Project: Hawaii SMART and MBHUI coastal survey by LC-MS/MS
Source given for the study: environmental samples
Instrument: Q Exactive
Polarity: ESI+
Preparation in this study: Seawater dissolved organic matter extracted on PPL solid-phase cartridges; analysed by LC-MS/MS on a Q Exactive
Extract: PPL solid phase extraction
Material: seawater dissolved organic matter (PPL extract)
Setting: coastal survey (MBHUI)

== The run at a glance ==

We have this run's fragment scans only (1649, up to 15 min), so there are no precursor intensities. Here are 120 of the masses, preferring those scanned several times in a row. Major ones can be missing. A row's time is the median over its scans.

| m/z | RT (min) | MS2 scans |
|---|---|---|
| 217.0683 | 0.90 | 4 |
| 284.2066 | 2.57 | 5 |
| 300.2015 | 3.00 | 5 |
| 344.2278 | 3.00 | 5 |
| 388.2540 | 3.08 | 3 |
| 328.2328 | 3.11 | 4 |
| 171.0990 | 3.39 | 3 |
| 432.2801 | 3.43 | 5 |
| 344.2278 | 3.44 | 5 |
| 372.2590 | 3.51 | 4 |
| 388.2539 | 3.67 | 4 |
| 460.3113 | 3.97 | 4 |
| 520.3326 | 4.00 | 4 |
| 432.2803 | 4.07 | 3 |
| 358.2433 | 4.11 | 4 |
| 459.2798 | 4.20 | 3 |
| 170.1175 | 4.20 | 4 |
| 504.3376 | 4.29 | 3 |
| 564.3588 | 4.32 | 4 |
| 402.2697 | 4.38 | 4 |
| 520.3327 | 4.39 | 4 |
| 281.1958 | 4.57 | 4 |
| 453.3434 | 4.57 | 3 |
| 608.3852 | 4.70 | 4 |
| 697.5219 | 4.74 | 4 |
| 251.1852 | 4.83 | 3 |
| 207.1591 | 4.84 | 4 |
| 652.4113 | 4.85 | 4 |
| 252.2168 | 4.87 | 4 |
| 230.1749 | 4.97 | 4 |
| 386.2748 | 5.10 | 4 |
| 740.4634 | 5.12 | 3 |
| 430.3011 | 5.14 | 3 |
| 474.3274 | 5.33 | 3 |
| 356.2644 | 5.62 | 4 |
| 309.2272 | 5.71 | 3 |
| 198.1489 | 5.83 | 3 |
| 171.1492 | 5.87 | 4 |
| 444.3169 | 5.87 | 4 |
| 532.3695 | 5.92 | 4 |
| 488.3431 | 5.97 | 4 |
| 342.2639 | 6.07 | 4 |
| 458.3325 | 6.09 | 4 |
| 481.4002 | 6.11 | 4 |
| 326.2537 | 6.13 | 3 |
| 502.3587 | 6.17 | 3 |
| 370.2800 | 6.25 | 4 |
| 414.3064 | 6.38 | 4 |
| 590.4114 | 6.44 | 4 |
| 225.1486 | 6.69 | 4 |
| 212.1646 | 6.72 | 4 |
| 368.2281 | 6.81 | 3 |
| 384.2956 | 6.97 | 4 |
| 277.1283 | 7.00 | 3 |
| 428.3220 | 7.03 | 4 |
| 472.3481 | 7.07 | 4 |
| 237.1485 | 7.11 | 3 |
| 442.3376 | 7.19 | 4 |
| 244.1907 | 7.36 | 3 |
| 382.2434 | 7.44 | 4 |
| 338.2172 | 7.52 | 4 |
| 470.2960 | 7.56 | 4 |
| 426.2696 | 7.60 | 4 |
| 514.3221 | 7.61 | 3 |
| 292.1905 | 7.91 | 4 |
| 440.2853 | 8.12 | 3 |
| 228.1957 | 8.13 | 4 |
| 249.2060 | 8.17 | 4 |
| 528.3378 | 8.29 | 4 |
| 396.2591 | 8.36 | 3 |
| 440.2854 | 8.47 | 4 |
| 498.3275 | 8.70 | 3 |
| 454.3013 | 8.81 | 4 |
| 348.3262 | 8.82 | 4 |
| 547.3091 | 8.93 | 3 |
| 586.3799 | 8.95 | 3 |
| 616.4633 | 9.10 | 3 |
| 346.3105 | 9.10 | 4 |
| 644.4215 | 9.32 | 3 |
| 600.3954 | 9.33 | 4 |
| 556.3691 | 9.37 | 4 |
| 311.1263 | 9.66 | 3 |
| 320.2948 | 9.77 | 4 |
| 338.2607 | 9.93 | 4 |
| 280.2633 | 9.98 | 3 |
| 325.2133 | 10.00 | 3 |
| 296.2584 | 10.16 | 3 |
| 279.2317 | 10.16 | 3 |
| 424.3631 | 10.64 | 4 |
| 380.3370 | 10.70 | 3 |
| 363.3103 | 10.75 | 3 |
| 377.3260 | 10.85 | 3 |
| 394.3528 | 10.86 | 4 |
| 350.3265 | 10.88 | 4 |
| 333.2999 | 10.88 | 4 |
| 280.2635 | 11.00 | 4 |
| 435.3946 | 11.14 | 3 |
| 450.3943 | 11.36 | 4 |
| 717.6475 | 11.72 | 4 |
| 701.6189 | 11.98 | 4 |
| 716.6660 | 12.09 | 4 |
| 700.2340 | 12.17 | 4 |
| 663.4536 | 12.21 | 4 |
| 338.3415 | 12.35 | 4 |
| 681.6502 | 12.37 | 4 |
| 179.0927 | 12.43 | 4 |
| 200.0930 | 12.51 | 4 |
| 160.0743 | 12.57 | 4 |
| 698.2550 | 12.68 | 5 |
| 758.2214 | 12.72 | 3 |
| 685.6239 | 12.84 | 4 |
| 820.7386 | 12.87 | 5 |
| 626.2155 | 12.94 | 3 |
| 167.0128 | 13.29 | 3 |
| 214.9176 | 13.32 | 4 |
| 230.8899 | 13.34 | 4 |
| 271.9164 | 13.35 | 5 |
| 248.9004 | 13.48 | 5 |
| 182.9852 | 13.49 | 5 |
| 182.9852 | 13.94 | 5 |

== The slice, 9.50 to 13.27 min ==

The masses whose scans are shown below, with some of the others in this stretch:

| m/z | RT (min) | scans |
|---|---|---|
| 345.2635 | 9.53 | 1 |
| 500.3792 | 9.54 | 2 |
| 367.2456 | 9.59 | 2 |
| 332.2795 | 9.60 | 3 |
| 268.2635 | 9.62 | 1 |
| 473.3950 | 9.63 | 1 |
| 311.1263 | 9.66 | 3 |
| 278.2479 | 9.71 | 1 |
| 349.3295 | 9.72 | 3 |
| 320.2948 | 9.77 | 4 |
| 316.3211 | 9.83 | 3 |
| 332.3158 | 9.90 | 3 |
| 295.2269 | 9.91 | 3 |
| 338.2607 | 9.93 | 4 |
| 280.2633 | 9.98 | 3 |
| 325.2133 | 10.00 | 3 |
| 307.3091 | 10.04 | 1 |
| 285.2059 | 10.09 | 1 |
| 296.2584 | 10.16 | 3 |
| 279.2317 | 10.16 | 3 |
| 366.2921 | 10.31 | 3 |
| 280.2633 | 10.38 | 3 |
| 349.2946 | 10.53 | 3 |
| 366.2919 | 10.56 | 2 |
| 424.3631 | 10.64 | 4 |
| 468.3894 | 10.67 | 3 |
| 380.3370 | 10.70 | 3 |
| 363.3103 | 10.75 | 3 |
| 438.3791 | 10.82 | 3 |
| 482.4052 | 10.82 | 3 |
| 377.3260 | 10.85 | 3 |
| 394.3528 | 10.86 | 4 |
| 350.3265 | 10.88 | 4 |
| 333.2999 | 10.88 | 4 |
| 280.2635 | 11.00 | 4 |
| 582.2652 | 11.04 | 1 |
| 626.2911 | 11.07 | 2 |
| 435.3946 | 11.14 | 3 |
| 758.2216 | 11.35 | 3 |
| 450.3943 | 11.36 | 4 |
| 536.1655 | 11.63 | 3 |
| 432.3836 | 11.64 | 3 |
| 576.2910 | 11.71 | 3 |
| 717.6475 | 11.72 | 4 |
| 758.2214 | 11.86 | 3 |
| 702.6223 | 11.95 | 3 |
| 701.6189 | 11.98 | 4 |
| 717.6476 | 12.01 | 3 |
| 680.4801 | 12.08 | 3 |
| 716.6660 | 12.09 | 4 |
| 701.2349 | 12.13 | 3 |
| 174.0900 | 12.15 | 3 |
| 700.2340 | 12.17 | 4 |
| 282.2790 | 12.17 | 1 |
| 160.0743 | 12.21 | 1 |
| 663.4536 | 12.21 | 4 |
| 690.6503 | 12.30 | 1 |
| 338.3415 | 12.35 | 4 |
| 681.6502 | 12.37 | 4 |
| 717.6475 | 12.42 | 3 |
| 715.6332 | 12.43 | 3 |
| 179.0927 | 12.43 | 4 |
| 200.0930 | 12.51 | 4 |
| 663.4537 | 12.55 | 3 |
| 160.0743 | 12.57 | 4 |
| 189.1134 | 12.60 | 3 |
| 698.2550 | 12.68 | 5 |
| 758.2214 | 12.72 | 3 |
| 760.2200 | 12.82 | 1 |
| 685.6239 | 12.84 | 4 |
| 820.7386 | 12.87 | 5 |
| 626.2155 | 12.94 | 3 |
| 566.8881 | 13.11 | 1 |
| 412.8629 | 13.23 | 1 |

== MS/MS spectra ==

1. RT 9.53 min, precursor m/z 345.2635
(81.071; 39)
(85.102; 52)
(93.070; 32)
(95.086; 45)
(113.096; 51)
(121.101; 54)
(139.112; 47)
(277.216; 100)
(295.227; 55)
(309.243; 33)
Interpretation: Losses from the precursor: 2 H2O to 309.243. Assigned ions: 295.227 C18H31O3+, 277.216 C18H29O2+, 121.101 C9H13+, 85.102 C6H13+. A weak lead: FA 18:1;O3 methyl ester, C19H36O5, [M+H]+.

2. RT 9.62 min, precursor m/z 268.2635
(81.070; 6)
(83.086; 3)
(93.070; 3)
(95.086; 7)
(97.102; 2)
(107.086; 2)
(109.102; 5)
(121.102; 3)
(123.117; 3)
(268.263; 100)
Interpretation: Peaks explained: 95.086 C7H11+, 81.070 C6H9+. Ion formula probably C17H34NO+.

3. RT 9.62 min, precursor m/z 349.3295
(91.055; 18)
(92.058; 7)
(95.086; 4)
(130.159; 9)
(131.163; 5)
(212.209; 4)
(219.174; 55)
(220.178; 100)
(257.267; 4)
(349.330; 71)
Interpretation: Ion formula probably C23H42NO+. The selected precursor is its M+1 isotope peak.

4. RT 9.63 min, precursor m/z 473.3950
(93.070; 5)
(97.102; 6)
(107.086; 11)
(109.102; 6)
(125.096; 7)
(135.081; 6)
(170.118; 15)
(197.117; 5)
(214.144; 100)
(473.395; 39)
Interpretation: Tentative formulas, best first: C26H53N2O5+, score 0.56. Under C26H53N2O5+: fragment formulas: 214.144 C11H20NO3+, 170.118 C9H16NO2+, 107.086 C8H11+.

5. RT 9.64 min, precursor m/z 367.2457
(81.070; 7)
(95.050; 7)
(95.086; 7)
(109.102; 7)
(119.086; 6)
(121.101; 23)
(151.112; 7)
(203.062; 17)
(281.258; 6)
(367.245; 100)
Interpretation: Elutes with scan 1, and the two masses fit one molecule, C19H36O5, as [M+H]+ there and [M+Na]+ here. So this ion is probably C19H36NaO5+.

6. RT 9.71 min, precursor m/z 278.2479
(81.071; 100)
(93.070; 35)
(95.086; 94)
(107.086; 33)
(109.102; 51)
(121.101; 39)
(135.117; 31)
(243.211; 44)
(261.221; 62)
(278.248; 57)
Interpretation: Losses from the precursor: NH3 to 261.221, H2O + NH3 to 243.211. Fragment formulas: 261.221 C18H29O+, 243.211 C18H27+, 121.101 C9H13+, 109.102 C8H13+, 95.086 C7H11+, 81.071 C6H9+. Likely the lipid FA 18:3 amide (C18H31NO, [M+H]+).

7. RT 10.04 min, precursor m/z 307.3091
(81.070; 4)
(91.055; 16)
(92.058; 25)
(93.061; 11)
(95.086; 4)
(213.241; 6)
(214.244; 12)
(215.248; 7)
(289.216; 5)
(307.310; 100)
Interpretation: Small ions: 95.086 C7H11+, 91.055 C7H7+, 81.070 C6H9+. Commonly read as 91.055 (benzyl or tropylium), though other structures fit.

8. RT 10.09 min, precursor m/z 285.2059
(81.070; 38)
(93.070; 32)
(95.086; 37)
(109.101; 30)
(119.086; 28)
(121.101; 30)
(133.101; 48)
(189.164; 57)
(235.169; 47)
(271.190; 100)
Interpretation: Likely formula C16H28O4 ([M+H]+, ion C16H29O4+).

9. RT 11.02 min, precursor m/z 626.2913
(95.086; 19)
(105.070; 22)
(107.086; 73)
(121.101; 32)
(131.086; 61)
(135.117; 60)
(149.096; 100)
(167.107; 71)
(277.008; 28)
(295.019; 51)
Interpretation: Small ions: 135.117 C10H15+, 131.086 C10H11+, 121.101 C9H13+, 107.086 C8H11+, 105.070 C8H9+. Tentative formulas, best first: C29H44N3O12+, score 0.14.

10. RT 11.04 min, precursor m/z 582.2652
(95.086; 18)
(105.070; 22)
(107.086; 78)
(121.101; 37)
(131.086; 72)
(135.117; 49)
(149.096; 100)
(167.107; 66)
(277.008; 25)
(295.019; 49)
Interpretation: Small ions: 149.096 C10H13O+, 135.117 C10H15+, 131.086 C10H11+, 121.101 C9H13+, 107.086 C8H11+.

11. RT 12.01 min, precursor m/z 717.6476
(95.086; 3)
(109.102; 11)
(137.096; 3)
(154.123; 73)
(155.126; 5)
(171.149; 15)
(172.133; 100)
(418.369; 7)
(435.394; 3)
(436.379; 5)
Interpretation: Small ions: 109.102 C8H13+. Tentative formulas, best first: C45H85N2O4+, score 0.29.

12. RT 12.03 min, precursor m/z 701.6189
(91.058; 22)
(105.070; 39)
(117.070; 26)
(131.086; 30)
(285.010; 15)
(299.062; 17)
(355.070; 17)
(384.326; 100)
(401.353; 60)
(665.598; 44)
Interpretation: Ion formula probably C44H81N2O4+.
Ranked candidates for C44H80N2O4 [M+H]+: CCCCCCC(O)CCCCCCCCCCC(=O)NCc1cccc(CNC(=O)CCCCCCCCCCC(O)CCCCCC)c1: 10%; CCCCCCC(O)CCCCCCCCCCC(=O)NCc1ccc(CNC(=O)CCCCCCCCCCC(O)CCCCCC)cc1: 8%; none of these: 82%

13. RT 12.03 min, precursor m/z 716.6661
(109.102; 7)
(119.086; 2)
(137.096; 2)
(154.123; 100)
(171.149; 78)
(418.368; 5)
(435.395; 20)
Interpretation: Small ions: 109.102 C8H13+. Tentative formulas, best first: C45H86N3O3+, score 0.37.

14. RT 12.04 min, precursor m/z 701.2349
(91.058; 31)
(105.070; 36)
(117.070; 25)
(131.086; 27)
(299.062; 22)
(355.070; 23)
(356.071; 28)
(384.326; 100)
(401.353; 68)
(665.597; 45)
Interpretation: Small ions: 131.086 C10H11+, 117.070 C9H9+, 105.070 C8H9+.

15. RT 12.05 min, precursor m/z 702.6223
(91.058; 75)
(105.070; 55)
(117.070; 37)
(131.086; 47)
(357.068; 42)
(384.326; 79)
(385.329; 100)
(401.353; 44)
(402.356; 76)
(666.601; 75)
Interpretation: Ion formula probably C44H81N2O4+. The selected precursor is its M+1 isotope peak.

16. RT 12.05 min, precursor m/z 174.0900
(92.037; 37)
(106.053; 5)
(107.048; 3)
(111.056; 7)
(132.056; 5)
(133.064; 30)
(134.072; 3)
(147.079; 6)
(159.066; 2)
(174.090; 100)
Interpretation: Losses from the precursor: HCN to 147.079. Small ions: 134.072 C7H8N3+, 132.056 C7H6N3+.

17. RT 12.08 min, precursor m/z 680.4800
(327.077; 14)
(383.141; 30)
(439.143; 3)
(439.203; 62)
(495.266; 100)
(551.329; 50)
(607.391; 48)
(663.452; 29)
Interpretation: Assigned ions: 495.266 C30H40O4P+, 439.203 C26H32O4P+. [M+NH4]+ of C42H63O4P, probably Tris(2,4-di-tert-butylphenyl)phosphate, CC(C)(C)c1ccc(OP(=O)(Oc2ccc(C(C)(C)C)cc2C(C)(C)C)Oc2ccc(C(C)(C)C)cc2C(C)(C)C)c(C(C)(C)C)c1. Class: Organic phosphoric acids and derivatives.
Ranked candidates for C42H63O4P [M+NH4]+: Tris(2,4-di-tert-butylphenyl)phosphate, CC(C)(C)c1ccc(OP(=O)(Oc2ccc(C(C)(C)C)cc2C(C)(C)C)Oc2ccc(C(C)(C)C)cc2C(C)(C)C)c(C(C)(C)C)c1: 84%; none of these: 16%

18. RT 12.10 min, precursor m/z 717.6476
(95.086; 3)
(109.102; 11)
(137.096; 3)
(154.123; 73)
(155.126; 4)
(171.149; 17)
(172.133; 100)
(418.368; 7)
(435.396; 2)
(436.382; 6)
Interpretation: Small ions: 109.102 C8H13+. Tentative formulas, best first: C45H85N2O4+, score 0.12.

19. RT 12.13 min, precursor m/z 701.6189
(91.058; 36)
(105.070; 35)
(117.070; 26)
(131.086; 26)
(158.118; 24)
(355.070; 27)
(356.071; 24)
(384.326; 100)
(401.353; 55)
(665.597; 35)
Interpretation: Fragments: 401.353 C26H45N2O+, 384.326 C26H42NO+, 158.118 C8H16NO2+, 131.086 C10H11+, 117.070 C9H9+, 105.070 C8H9+. Ion formula probably C44H81N2O4+.
Ranked candidates for C44H80N2O4 [M+H]+: CCCCCCC(O)CCCCCCCCCCC(=O)NCc1cccc(CNC(=O)CCCCCCCCCCC(O)CCCCCC)c1: 4%; CCCCCCC(O)CCCCCCCCCCC(=O)NCc1ccc(CNC(=O)CCCCCCCCCCC(O)CCCCCC)cc1: 4%; CCCCCCCCC(O)CCCCCCCCC(=O)NCc1cccc(CNC(=O)CCCCCCCCC(O)CCCCCCCC)c1: 4%; none of these: 88%

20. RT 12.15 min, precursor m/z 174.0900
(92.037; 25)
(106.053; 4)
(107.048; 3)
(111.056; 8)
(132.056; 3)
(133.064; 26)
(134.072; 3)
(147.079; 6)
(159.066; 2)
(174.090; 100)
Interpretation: Losses from the precursor: HCN to 147.079. Small ions: 134.072 C7H8N3+, 132.056 C7H6N3+.

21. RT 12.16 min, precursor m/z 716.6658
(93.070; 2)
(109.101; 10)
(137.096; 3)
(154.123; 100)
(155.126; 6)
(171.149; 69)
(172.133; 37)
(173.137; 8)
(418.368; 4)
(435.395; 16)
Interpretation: Small ions: 109.101 C8H13+. Tentative formulas, best first: C45H86N3O3+, score 0.26.

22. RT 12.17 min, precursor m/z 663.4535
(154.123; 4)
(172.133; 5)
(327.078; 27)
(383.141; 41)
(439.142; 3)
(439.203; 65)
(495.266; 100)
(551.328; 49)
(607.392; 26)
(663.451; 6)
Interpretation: Losses from the precursor: C4H8 to 607.392. Fragments: 551.328 C34H48O4P+, 495.266 C30H40O4P+, 439.203 C26H32O4P+, 383.141 C22H24O4P+. [M+H]+ of C42H63O4P, probably Tris(2,4-di-tert-butylphenyl)phosphate, CC(C)(C)c1ccc(OP(=O)(Oc2ccc(C(C)(C)C)cc2C(C)(C)C)Oc2ccc(C(C)(C)C)cc2C(C)(C)C)c(C(C)(C)C)c1. Class: Organic phosphoric acids and derivatives.
Ranked candidates for C42H63O4P [M+H]+: Tris(2,4-di-tert-butylphenyl)phosphate, CC(C)(C)c1ccc(OP(=O)(Oc2ccc(C(C)(C)C)cc2C(C)(C)C)Oc2ccc(C(C)(C)C)cc2C(C)(C)C)c(C(C)(C)C)c1: 77%; tris(3,5-ditert-butylphenyl) phosphate, CC(C)(C)c1cc(OP(=O)(Oc2cc(C(C)(C)C)cc(C(C)(C)C)c2)Oc2cc(C(C)(C)C)cc(C(C)(C)C)c2)cc(C(C)(C)C)c1: 4%; none of these: 19%

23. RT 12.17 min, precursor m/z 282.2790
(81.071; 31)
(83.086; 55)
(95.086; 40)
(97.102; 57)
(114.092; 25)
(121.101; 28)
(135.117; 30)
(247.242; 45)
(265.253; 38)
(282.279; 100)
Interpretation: Losses from the precursor: NH3 to 265.253, H2O + NH3 to 247.242. Fragments: 97.102 C7H13+, 83.086 C6H11+. A weak lead: FA 18:1 amide, C18H35NO, [M+H]+.

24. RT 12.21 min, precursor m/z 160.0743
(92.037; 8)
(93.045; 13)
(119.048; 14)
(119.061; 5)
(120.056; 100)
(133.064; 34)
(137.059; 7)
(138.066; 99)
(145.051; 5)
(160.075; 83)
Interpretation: Losses from the precursor: HCN to 133.064. Small ions: 120.056 C6H6N3+, 93.045 C5H5N2+.

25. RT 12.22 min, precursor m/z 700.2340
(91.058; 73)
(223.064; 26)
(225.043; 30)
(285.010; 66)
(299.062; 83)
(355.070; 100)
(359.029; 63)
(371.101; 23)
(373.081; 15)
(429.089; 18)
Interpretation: Likely siloxane background ion.

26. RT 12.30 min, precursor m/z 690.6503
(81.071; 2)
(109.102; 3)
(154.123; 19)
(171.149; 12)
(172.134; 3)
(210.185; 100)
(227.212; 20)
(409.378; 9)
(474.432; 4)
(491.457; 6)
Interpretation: Tentative formulas, best first: C43H84N3O3+, score 0.52. The first would be C43H83N3O3 as [M+H]+. Under C43H84N3O3+: peaks explained: 491.457 C31H59N2O2+, 474.432 C31H56NO2+, 227.212 C13H27N2O+, 210.185 C13H24NO+, 171.149 C9H19N2O+, 154.123 C9H16NO+.

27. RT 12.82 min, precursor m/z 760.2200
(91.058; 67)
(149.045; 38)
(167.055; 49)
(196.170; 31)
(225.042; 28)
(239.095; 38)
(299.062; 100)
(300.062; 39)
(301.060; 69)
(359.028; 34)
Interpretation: Small ions: 149.045 C5H9O5+.

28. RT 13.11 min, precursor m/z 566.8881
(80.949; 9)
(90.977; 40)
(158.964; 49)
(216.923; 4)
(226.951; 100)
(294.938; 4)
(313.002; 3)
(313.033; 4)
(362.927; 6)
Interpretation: Likely salt cluster ion.

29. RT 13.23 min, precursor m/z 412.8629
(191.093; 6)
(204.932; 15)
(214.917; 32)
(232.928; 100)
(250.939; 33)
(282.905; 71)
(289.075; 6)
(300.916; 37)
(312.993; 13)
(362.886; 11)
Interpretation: Likely inorganic or metal-containing ion.

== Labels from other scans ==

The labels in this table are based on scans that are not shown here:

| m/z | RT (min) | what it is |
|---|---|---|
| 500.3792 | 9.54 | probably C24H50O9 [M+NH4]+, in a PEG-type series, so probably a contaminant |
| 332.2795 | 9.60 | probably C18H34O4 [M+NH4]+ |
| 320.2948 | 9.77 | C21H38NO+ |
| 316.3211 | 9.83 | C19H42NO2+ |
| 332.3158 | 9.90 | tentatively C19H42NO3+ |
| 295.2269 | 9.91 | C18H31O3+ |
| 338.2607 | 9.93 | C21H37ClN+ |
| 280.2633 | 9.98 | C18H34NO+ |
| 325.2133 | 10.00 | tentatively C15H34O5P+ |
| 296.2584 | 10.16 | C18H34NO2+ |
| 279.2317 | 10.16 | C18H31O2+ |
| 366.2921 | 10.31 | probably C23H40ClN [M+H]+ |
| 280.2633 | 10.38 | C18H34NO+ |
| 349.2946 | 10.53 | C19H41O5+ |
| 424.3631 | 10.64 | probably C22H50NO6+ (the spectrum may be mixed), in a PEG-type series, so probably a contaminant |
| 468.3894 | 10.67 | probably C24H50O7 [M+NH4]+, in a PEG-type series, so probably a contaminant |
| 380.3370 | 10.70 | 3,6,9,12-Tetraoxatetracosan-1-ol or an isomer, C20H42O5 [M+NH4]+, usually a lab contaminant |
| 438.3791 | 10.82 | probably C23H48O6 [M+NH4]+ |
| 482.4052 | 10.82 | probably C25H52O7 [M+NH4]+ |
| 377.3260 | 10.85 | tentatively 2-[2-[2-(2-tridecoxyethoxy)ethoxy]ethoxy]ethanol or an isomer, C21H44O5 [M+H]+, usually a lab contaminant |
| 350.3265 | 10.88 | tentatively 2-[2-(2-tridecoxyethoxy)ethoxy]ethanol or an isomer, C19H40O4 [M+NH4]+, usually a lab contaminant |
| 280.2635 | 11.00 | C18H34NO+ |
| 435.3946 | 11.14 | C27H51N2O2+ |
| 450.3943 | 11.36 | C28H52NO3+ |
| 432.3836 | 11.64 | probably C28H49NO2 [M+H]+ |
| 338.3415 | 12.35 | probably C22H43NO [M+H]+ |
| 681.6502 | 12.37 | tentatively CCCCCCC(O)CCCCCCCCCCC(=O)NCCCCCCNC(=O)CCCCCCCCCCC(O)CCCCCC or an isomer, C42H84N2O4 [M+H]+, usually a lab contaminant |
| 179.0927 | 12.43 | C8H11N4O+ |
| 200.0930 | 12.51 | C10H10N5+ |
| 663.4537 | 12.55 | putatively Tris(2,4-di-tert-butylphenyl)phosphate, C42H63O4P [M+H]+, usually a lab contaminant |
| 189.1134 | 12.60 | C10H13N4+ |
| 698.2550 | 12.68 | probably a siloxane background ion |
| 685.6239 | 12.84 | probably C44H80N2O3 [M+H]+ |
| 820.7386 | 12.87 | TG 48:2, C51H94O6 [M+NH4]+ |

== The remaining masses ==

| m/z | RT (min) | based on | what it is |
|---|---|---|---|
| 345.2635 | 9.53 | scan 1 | tentatively FA 18:1;O3 methyl ester, C19H36O5 [M+H]+ |
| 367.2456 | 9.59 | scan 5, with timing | probably [M+Na]+ of the molecule that gives 345.2635 (tentatively FA 18:1;O3 methyl ester) |
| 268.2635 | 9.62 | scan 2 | tentatively C17H34NO+ |
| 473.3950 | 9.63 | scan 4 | unlabelled |
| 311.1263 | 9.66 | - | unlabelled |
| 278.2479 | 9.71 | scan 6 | likely FA 18:3 amide, C18H31NO [M+H]+ |
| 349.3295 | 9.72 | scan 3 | perhaps an isotope peak of C23H42NO+ |
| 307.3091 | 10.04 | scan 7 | unlabelled |
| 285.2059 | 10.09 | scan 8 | probably C16H28O4 [M+H]+ |
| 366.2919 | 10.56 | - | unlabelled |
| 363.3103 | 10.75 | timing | probably [M+H]+ of the molecule that gives 380.3370 (3,6,9,12-Tetraoxatetracosan-1-ol or an isomer), usually a lab contaminant |
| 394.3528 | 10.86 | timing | probably [M+NH4]+ of the molecule that gives 377.3260 (C21H44O5), usually a lab contaminant |
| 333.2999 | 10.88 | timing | probably [M+H]+ of the molecule that gives 350.3265 (tentatively 2-[2-(2-tridecoxyethoxy)ethoxy]ethanol or an isomer), usually a lab contaminant |
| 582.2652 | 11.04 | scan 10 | unlabelled |
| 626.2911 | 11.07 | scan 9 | unlabelled |
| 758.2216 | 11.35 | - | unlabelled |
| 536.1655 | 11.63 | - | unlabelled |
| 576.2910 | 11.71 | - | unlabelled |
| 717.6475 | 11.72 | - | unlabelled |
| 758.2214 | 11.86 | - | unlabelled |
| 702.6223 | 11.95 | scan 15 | perhaps an isotope peak of C44H81N2O4+ |
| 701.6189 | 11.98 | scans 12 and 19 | tentatively C44H81N2O4+ |
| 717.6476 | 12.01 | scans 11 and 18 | unlabelled |
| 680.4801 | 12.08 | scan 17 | likely Tris(2,4-di-tert-butylphenyl)phosphate, C42H63O4P [M+NH4]+, usually a lab contaminant |
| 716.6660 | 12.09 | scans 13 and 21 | unlabelled |
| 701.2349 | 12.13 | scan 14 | unlabelled |
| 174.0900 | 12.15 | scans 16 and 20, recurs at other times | unlabelled (perhaps background, or a peak's tail) |
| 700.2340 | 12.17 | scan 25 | probably a siloxane background ion |
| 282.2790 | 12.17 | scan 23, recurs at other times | tentatively FA 18:1 amide, C18H35NO [M+H]+, usually a lab contaminant (perhaps background, or a peak's tail) |
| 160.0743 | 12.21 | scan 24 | unlabelled |
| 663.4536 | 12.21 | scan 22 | likely Tris(2,4-di-tert-butylphenyl)phosphate, C42H63O4P [M+H]+, usually a lab contaminant |
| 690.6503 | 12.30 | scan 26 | unlabelled |
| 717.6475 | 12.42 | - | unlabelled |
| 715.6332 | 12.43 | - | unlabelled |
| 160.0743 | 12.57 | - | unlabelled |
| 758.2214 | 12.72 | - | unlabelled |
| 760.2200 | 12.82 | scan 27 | unlabelled |
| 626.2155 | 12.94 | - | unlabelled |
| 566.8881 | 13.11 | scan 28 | probably a salt cluster ion |
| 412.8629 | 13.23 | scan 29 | probably an inorganic or metal-containing ion |

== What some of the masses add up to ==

- At 9.53 min, 2 masses probably come from one molecule, tentatively FA 18:1;O3 methyl ester (C19H36O5): 345.2635 [M+H]+ and 367.2456 [M+Na]+.
- At 10.70 min, 2 masses probably come from one molecule, 3,6,9,12-Tetraoxatetracosan-1-ol or an isomer (C20H42O5), usually a lab contaminant: 380.3370 [M+NH4]+ and 363.3103 [M+H]+.
- At 10.85 min, 2 masses probably come from one molecule, tentatively 2-[2-[2-(2-tridecoxyethoxy)ethoxy]ethoxy]ethanol or an isomer (C21H44O5), usually a lab contaminant: 377.3260 [M+H]+ and 394.3528 [M+NH4]+.
- At 10.88 min, 2 masses probably come from one molecule, tentatively 2-[2-(2-tridecoxyethoxy)ethoxy]ethanol or an isomer (C19H40O4), usually a lab contaminant: 350.3265 [M+NH4]+ and 333.2999 [M+H]+.